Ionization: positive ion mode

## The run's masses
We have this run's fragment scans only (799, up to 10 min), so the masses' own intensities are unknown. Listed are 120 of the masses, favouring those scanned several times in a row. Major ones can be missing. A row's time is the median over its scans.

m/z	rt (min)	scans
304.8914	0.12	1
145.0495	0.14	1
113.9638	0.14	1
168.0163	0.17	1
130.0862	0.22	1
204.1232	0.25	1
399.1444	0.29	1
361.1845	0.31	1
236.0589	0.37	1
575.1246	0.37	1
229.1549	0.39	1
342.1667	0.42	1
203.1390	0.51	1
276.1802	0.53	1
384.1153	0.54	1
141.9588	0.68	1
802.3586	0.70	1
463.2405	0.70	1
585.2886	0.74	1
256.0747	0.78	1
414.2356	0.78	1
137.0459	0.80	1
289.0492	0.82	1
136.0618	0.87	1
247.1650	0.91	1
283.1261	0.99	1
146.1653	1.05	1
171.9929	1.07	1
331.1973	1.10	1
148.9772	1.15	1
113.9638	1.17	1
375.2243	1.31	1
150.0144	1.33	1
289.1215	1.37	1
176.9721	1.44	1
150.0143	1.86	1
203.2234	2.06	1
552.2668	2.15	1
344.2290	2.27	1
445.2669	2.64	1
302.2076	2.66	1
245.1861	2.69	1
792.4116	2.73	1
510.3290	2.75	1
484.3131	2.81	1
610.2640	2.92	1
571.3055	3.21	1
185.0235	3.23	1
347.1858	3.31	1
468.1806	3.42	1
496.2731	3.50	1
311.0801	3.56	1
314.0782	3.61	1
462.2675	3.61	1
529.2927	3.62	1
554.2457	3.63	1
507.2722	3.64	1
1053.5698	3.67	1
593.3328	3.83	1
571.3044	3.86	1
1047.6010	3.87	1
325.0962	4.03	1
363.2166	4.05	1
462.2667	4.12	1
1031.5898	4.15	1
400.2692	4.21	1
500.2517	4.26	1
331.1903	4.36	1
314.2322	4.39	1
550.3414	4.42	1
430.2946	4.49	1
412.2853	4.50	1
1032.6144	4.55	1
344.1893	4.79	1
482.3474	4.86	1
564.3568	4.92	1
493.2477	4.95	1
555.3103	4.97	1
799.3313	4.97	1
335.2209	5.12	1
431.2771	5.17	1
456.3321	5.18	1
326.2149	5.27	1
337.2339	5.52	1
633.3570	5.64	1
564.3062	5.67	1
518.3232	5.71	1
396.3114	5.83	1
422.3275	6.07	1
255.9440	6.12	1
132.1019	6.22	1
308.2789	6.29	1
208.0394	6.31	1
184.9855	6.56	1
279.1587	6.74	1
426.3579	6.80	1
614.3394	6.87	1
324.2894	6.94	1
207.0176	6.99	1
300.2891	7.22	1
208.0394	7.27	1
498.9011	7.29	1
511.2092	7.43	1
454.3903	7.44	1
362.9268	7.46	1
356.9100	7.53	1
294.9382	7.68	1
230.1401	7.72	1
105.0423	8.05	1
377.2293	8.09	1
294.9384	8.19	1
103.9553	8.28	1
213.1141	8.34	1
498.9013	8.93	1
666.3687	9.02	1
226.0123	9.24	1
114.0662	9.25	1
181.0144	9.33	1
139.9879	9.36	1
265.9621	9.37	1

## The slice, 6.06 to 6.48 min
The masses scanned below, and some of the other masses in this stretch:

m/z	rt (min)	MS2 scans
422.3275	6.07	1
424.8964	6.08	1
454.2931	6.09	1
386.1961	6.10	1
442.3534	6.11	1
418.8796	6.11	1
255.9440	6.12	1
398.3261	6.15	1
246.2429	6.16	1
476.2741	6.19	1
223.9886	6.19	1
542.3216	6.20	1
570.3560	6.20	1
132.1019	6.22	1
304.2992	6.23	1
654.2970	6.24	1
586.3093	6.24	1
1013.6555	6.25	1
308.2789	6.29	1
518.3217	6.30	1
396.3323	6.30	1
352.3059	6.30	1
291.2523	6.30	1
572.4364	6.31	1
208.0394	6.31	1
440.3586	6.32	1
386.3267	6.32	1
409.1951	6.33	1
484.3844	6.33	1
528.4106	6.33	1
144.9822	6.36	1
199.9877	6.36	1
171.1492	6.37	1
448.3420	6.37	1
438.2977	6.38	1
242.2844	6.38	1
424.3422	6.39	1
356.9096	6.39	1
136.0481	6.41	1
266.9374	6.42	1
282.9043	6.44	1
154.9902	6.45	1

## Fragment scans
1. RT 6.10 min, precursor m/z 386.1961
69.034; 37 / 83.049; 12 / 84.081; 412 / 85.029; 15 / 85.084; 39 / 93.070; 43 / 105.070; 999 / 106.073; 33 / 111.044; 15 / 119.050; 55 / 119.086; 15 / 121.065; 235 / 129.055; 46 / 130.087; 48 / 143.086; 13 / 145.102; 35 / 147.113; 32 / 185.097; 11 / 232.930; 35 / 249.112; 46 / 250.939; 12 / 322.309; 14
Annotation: Best ion formula, uncertain: C22H28NO5+. Estimated probability 0.78.
Assigned peaks:
249.112 C14H17O4+
129.055 C6H9O3+
121.065 C8H9O+
119.050 C8H7O+
105.070 C8H9+
93.070 C7H9+

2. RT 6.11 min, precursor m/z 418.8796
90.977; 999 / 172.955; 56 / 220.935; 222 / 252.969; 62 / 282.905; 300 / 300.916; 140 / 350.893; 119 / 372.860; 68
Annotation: Likely inorganic or metal-containing ion. Estimated probability 0.80.

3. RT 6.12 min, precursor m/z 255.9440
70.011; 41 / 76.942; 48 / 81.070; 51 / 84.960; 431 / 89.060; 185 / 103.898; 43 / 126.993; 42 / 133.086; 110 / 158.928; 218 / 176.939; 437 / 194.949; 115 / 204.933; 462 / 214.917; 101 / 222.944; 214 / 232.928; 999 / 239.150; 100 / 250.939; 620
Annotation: Likely inorganic or metal-containing ion. Estimated probability 0.80.

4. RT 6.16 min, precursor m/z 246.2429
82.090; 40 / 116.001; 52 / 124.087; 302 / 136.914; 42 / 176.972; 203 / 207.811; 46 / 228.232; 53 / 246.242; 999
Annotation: Best ion formula, uncertain: C14H32NO2+.

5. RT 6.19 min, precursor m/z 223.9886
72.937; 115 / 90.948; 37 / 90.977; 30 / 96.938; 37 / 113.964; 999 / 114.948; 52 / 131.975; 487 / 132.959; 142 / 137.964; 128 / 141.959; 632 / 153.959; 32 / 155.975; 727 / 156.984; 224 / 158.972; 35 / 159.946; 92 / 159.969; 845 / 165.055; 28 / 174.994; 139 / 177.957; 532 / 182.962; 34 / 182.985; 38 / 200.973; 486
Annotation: Likely inorganic or metal-containing ion. Estimated probability 0.80.

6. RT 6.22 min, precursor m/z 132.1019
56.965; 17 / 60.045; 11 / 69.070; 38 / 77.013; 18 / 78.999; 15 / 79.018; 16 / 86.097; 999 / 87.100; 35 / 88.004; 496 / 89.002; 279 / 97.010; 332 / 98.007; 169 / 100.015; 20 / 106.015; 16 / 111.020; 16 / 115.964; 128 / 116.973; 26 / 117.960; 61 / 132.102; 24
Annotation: Ion C6H14NO2+, likely [M+H]+ of C6H13NO2; structure open. Much of the strong signal is not assigned to this ion.

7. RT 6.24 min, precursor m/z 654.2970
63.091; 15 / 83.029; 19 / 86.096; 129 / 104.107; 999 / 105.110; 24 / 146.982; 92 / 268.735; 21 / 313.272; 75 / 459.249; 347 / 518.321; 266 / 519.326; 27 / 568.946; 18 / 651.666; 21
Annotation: Low-mass fragments fit 104.107 C5H14NO+, 86.096 C5H12N+. Often a marker: 104.107 (choline); isomers are possible.

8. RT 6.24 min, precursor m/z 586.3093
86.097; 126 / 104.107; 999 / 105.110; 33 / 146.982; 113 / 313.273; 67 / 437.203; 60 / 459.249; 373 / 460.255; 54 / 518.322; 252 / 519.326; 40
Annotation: Low-mass fragments fit 104.107 C5H14NO+, 86.097 C5H12N+. Often a marker: 104.107 (choline); isomers are possible.

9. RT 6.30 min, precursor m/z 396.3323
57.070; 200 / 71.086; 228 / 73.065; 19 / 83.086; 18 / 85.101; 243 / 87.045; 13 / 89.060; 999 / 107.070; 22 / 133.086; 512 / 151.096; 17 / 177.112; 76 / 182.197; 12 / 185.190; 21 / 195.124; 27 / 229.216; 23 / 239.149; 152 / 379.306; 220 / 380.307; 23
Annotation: [M+NH4]+ of C20H42O6; a weak lead is 2-[2-[2-[2-(2-decoxyethoxy)ethoxy]ethoxy]ethoxy]ethanol, CCCCCCCCCCOCCOCCOCCOCCOCCO or something close to it. Estimated probability 0.53. Class: Organooxygen compounds.
Assigned peaks:
379.306 C20H43O6+
239.149 C10H23O6+
177.112 C8H17O4+
133.086 C6H13O3+
89.060 C4H9O2+
85.101 C6H13+
71.086 C5H11+
57.070 C4H9+

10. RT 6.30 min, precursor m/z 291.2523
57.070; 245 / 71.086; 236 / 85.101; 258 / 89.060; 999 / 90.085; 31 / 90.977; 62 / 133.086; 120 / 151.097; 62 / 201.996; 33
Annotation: Likely 2-[2-(2-decoxyethoxy)ethoxy]ethanol, CCCCCCCCCCOCCOCCOCCO or a close isomer (C16H34O4, [M+H]+). Estimated probability 0.74. Class: Organooxygen compounds.
Assigned peaks:
151.097 C6H15O4+
85.101 C6H13+
71.086 C5H11+
57.070 C4H9+

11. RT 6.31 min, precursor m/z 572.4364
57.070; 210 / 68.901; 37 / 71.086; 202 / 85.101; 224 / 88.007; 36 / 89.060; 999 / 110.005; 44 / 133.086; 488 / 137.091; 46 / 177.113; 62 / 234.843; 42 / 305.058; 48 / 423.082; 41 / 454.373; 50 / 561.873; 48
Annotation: [M+NH4]+ of C28H58O10; a weak lead is CCCCCCCCCCOCCOCCOCCOCCOCCOCCOCCOCCOCCO or something close to it. Estimated probability 0.51. Class: Organooxygen compounds.
Assigned peaks:
177.113 C8H17O4+
133.086 C6H13O3+
89.060 C4H9O2+
85.101 C6H13+
71.086 C5H11+
57.070 C4H9+

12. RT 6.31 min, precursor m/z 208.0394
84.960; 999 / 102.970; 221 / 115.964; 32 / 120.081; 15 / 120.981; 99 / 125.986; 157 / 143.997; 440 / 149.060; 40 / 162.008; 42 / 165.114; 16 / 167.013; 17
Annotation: Reads as calcium adduct ion (CaC7H10N3O2+). Estimated probability 0.80.

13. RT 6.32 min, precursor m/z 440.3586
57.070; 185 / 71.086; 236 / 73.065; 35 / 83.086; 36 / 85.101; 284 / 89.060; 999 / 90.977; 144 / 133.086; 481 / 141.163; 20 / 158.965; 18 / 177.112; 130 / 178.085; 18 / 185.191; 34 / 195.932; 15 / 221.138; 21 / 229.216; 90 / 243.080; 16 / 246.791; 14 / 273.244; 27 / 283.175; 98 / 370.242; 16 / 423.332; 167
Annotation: [M+NH4]+ of C22H46O7; a weak lead is CCCCCCCCCCOCCOCCOCCOCCOCCOCCO or something close to it. Estimated probability 0.64. Class: Organooxygen compounds.
Assigned peaks:
423.332 C22H47O7+
283.175 C12H27O7+
229.216 C14H29O2+
177.112 C8H17O4+
133.086 C6H13O3+
89.060 C4H9O2+
85.101 C6H13+
71.086 C5H11+
57.070 C4H9+

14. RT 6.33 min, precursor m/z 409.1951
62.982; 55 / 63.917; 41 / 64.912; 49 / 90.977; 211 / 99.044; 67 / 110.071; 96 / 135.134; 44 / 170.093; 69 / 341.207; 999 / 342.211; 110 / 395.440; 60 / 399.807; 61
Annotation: Low-mass fragments fit 110.071 C5H8N3+, 99.044 C5H7O2+. Candidate ion formulas, none certain: C19H26N6NaO3+ 0.40.

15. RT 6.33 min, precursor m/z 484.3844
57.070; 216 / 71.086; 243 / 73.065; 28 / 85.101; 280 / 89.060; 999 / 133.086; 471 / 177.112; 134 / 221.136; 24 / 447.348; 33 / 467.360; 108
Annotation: [M+NH4]+ of C24H50O8; a weak lead is CCCCCCCCCCOCCOCCOCCOCCOCCOCCOCCO or something close to it. Estimated probability 0.67. Class: Organooxygen compounds.
Assigned peaks:
177.112 C8H17O4+
133.086 C6H13O3+
89.060 C4H9O2+
85.101 C6H13+
71.086 C5H11+
57.070 C4H9+

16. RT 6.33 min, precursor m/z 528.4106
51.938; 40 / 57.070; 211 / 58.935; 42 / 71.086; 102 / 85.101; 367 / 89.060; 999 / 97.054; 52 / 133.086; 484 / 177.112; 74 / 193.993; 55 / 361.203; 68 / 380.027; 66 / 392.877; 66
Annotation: [M+NH4]+ of C26H54O9; a weak lead is CCCCCCCCCCOCCOCCOCCOCCOCCOCCOCCOCCO or something close to it. Estimated probability 0.69. Class: Organooxygen compounds.
Assigned peaks:
177.112 C8H17O4+
133.086 C6H13O3+
89.060 C4H9O2+
85.101 C6H13+
71.086 C5H11+
57.070 C4H9+

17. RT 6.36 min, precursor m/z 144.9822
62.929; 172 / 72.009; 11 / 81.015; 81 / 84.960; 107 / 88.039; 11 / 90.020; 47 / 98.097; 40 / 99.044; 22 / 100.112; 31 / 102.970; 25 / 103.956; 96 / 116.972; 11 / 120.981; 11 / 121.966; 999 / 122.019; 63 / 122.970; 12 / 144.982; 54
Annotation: Likely inorganic or metal-containing ion. Estimated probability 0.80.

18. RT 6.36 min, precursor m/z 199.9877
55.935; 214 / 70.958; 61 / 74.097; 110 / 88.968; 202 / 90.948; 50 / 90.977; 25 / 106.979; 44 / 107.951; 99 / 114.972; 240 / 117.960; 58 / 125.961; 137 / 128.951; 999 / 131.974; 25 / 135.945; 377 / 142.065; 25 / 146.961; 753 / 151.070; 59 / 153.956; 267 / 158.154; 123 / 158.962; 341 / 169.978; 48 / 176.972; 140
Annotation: Likely inorganic or metal-containing ion. Estimated probability 0.80.

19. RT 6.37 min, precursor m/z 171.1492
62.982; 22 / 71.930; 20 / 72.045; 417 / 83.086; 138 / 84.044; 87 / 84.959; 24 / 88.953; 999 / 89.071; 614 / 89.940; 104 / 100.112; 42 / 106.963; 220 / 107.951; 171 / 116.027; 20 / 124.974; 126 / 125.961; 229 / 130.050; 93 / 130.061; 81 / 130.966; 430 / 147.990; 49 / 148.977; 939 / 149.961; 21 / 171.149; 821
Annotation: Ion C9H19N2O+, likely [M+H]+ of C9H18N2O; structure open. Much of the strong signal is not assigned to this ion.

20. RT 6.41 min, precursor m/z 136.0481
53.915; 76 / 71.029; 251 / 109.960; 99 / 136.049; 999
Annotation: Best ion formula, uncertain: C4H7N3NaO+. Another ion of the same compound would help confirm this.

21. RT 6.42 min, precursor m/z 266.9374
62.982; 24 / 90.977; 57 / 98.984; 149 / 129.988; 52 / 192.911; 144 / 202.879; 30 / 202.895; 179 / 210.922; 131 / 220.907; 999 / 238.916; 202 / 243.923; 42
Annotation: Likely inorganic or metal-containing ion. Estimated probability 0.80.

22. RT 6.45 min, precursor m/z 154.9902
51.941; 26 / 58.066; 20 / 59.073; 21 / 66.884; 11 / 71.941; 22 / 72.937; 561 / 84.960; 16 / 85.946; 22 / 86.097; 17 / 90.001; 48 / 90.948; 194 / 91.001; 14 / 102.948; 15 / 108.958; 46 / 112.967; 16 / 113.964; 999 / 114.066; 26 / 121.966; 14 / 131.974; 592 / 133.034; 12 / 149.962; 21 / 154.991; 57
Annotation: Likely inorganic or metal-containing ion. Estimated probability 0.80.

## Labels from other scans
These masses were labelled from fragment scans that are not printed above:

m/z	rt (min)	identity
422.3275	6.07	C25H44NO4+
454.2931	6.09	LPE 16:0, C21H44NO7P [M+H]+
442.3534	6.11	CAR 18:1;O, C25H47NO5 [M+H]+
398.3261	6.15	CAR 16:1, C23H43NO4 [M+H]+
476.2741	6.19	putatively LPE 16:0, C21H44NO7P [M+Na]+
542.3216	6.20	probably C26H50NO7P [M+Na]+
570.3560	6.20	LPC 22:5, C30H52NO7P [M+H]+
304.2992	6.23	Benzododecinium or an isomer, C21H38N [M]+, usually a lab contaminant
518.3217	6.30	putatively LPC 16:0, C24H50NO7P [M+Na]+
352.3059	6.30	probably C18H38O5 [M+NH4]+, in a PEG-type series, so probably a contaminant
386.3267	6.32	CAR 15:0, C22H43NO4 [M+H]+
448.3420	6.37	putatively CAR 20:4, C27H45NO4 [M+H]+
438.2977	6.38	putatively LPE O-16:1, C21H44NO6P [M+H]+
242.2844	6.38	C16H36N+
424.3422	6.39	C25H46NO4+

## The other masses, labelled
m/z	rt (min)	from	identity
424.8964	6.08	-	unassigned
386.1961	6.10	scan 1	tentatively C22H28NO5+
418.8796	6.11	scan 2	probably an inorganic or metal-containing ion
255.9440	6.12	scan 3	probably an inorganic or metal-containing ion
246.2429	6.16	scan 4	tentatively C14H32NO2+
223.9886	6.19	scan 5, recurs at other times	probably an inorganic or metal-containing ion (perhaps background, or a peak's tail)
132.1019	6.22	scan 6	probably C6H13NO2 [M+H]+ (the spectrum may be mixed)
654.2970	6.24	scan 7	unassigned
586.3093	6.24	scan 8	unassigned
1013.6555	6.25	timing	probably [2M+Na]+ of the molecule that gives 518.3217 (putatively LPC 16:0)
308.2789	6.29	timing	probably [M+NH4]+ of the molecule that gives 291.2523 (likely 2-[2-(2-decoxyethoxy)ethoxy]ethanol or an isomer), usually a lab contaminant
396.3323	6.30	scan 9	tentatively 2-[2-[2-[2-(2-decoxyethoxy)ethoxy]ethoxy]ethoxy]ethanol or an isomer, C20H42O6 [M+NH4]+, usually a lab contaminant
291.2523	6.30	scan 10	likely 2-[2-(2-decoxyethoxy)ethoxy]ethanol or an isomer, C16H34O4 [M+H]+, usually a lab contaminant
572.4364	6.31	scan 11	tentatively CCCCCCCCCCOCCOCCOCCOCCOCCOCCOCCOCCOCCO or an isomer, C28H58O10 [M+NH4]+, usually a lab contaminant
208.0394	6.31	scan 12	probably a calcium adduct ion
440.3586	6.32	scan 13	tentatively CCCCCCCCCCOCCOCCOCCOCCOCCOCCO or an isomer, C22H46O7 [M+NH4]+, usually a lab contaminant
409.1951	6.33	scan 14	unassigned
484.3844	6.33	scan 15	tentatively CCCCCCCCCCOCCOCCOCCOCCOCCOCCOCCO or an isomer, C24H50O8 [M+NH4]+, usually a lab contaminant
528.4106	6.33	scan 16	tentatively CCCCCCCCCCOCCOCCOCCOCCOCCOCCOCCOCCO or an isomer, C26H54O9 [M+NH4]+, usually a lab contaminant
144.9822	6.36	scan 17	probably an inorganic or metal-containing ion
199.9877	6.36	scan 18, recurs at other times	probably an inorganic or metal-containing ion (perhaps background, or a peak's tail)
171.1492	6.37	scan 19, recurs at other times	probably C9H18N2O [M+H]+ (the spectrum may be mixed) (perhaps background, or a peak's tail)
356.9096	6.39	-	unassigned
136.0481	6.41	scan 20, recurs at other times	tentatively C4H7N3NaO+ (perhaps background, or a peak's tail)
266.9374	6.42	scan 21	probably an inorganic or metal-containing ion
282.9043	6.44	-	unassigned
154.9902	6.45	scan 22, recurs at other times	probably an inorganic or metal-containing ion (perhaps background, or a peak's tail)

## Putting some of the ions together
- At 6.30 min, 2 masses probably come from one molecule, putatively LPC 16:0 (C24H50NO7P): 518.3217 [M+Na]+ and 1013.6555 [2M+Na]+.
- At 6.30 min, 2 masses probably come from one molecule, likely 2-[2-(2-decoxyethoxy)ethoxy]ethanol or an isomer (C16H34O4), usually a lab contaminant: 291.2523 [M+H]+ and 308.2789 [M+NH4]+.